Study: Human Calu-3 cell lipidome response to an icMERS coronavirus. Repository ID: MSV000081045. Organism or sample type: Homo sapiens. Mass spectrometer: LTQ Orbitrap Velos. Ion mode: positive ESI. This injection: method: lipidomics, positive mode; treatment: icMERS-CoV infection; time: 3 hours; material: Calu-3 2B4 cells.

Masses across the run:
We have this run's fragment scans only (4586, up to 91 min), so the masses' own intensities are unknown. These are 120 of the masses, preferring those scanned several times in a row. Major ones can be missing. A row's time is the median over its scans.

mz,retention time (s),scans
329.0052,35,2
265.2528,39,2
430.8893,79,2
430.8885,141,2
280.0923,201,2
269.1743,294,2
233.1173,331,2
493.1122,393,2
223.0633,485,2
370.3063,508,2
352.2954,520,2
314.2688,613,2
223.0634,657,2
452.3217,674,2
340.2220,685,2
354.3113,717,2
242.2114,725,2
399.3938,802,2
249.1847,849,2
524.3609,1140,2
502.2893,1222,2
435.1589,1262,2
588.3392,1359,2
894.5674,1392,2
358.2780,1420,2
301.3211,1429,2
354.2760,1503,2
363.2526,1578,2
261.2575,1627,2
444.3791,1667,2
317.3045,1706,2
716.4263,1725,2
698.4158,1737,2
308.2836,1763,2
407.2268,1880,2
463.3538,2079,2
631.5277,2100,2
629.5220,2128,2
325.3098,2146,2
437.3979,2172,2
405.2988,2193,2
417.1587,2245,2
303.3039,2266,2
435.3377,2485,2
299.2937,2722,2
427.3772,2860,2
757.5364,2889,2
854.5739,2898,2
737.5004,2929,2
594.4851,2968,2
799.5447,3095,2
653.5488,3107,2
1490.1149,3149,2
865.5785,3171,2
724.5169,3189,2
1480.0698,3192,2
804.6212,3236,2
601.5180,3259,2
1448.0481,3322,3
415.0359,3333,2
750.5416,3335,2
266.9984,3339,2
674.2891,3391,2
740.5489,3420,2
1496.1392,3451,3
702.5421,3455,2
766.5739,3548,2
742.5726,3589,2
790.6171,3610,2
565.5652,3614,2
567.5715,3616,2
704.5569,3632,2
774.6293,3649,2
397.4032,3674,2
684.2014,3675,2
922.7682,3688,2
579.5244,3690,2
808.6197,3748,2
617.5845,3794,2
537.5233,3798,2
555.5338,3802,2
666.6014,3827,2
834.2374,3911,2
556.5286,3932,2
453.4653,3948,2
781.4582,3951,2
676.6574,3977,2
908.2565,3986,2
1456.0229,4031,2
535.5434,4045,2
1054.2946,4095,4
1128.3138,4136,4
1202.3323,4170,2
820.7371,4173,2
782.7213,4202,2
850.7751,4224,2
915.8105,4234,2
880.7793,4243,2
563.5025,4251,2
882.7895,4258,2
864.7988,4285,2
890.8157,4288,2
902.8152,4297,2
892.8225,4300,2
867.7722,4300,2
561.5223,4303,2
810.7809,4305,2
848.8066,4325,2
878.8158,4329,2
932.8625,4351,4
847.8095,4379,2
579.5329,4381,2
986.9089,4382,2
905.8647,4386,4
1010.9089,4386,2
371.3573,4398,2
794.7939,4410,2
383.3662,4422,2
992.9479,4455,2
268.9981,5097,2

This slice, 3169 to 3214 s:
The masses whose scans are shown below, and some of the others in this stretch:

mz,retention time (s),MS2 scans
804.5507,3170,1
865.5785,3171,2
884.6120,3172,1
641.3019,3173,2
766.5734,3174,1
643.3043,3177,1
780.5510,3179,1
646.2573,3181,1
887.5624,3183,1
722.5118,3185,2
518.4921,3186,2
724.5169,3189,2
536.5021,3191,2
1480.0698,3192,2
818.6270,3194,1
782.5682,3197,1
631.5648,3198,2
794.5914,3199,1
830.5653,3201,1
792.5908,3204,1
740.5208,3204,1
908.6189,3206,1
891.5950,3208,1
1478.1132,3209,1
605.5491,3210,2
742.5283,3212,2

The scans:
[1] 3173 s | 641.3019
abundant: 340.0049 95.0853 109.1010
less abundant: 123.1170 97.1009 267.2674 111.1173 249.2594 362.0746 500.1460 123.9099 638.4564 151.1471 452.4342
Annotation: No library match. No confident formula. By mass alone: 123.1170 C9H15+, 111.1173 C8H15+, 109.1010 C8H13+, 97.1009 C7H13+, 95.0853 C7H11+.

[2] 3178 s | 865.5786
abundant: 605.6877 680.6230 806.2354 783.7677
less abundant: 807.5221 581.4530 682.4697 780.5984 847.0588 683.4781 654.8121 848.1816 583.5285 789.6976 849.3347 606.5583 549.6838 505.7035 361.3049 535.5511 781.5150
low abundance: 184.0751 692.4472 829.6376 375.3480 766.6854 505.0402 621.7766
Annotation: Ion formula probably C45H86O13P+. This ion alone may not settle the call. Much of the strong signal is not assigned to this ion.

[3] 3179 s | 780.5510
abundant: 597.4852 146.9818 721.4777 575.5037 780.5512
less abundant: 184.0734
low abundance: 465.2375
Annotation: C42H80NNaO8P+; most likely C42H80NO8P as [M+Na]+. No structure assigned. Likely class: Glycerophospholipids.
Fragment ions: m/z 146.9818 C2H5NaO4P+; m/z 575.5037 C37H67O4+; m/z 721.4777 C39H71NaO8P+ loss of C3H9N; m/z 780.5512 precursor

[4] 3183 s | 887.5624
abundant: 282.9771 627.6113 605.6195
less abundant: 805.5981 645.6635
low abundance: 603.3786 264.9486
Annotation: Likely the lipid PI 36:1 (C45H85O13P, [M+Na]+). This scan alone may not settle the call.

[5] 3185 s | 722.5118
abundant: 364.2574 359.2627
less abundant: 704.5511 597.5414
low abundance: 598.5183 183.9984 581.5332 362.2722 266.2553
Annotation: Ion formula probably C41H73NO7P+.

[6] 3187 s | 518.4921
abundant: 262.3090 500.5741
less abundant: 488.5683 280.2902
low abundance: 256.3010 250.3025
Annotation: Composition C34H64NO2+; not identified further. This scan alone may not settle the call. Much of the strong signal is not assigned to this ion.

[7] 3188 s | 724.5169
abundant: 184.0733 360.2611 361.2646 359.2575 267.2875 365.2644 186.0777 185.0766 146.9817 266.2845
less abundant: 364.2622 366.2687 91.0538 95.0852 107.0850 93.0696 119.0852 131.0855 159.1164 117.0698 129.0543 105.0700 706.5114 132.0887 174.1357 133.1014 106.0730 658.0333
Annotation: Ion formula probably C41H73NO7P+. What was isolated is the M+2 isotope of that ion.

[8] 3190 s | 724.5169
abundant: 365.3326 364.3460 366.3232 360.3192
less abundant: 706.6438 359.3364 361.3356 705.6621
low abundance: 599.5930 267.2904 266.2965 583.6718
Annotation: Ion formula probably C41H73NO7P+. What was isolated is the M+2 isotope of that ion.

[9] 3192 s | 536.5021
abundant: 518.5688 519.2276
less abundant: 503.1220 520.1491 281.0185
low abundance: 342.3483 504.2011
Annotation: Reads as siloxane background ion. This scan alone may not settle the call.

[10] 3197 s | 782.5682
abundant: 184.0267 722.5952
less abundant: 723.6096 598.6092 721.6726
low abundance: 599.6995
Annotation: Ion formula probably C44H81NO8P+.

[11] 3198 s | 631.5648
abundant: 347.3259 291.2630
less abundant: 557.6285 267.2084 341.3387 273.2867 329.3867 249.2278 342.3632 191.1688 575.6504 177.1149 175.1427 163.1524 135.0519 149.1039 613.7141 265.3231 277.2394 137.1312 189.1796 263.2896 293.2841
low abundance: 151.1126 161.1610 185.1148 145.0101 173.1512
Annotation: Ion formula probably C41H75O4+. Much of the strong signal is not assigned to this ion.

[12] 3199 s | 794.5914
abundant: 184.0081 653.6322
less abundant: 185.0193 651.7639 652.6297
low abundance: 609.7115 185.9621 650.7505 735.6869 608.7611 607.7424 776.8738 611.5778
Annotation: Ion formula probably C42H85NO10P+. This scan alone may not settle the call.

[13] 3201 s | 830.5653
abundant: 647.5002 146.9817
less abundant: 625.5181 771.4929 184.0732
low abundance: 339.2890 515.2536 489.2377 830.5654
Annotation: C46H82NNaO8P+; most likely C46H82NO8P as [M+Na]+. No structure assigned. Likely class: Glycerophospholipids.
Fragment ions: m/z 146.9817 C2H5NaO4P+; m/z 339.2890 C21H39O3+; m/z 771.4929 C43H73NaO8P+ loss of C3H9N; m/z 830.5654 precursor

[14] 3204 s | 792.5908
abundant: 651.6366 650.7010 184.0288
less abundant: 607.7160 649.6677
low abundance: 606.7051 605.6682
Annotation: Ion formula probably C46H83NO7P+. This scan alone may not settle the call.

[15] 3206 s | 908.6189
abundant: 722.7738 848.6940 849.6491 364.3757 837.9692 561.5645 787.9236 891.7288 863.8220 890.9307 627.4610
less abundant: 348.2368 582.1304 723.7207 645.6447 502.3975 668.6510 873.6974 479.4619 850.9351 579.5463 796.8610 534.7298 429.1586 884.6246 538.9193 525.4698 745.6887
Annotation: Ion formula probably C47H91NO13P+. This scan alone may not settle the call. Much of the strong signal is not assigned to this ion.

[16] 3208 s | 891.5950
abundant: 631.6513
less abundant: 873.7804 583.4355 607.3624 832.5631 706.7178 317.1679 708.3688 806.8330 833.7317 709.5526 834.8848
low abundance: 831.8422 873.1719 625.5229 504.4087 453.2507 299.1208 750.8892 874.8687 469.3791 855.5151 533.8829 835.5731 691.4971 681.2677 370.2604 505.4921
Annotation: Ion formula probably C47H88O13P+. This scan alone may not settle the call. Much of the strong signal is not assigned to this ion.

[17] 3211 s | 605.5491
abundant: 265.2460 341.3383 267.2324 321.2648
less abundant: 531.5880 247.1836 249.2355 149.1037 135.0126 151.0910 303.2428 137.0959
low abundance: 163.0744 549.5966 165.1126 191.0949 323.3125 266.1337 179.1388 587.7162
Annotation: Ion formula probably C39H73O4+.

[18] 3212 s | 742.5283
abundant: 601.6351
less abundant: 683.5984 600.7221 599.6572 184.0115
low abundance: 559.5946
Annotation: Composition C41H75NO8P+; not identified further. What was isolated is the M+2 isotope of that ion.

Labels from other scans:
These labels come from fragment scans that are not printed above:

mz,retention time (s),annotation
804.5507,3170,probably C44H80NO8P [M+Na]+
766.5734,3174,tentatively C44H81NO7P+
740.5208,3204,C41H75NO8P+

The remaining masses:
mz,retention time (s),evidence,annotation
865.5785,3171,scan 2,tentatively C45H86O13P+ (the spectrum may be mixed)
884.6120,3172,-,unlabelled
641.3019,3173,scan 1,unlabelled
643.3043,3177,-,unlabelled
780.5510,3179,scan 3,probably C42H80NO8P [M+Na]+
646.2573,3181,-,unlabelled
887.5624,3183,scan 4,"likely PI 36:1, C45H85O13P [M+Na]+"
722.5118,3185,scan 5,tentatively C41H73NO7P+
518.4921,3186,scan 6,probably C34H64NO2+ (the spectrum may be mixed)
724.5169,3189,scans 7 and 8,perhaps an isotope peak of C41H73NO7P+
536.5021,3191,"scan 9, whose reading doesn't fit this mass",unlabelled
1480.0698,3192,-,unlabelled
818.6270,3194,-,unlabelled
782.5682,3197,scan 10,tentatively C44H81NO8P+
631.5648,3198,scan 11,tentatively C41H75O4+ (the spectrum may be mixed)
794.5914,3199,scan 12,tentatively C42H85NO10P+
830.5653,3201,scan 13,probably C46H82NO8P [M+Na]+
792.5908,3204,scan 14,tentatively C46H83NO7P+
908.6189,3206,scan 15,tentatively C47H91NO13P+ (the spectrum may be mixed)
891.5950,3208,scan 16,tentatively C47H88O13P+ (the spectrum may be mixed)
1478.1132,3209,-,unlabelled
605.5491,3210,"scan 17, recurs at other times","tentatively C39H73O4+ (perhaps background, or a peak's tail)"
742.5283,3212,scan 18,perhaps an isotope peak of C41H75NO8P+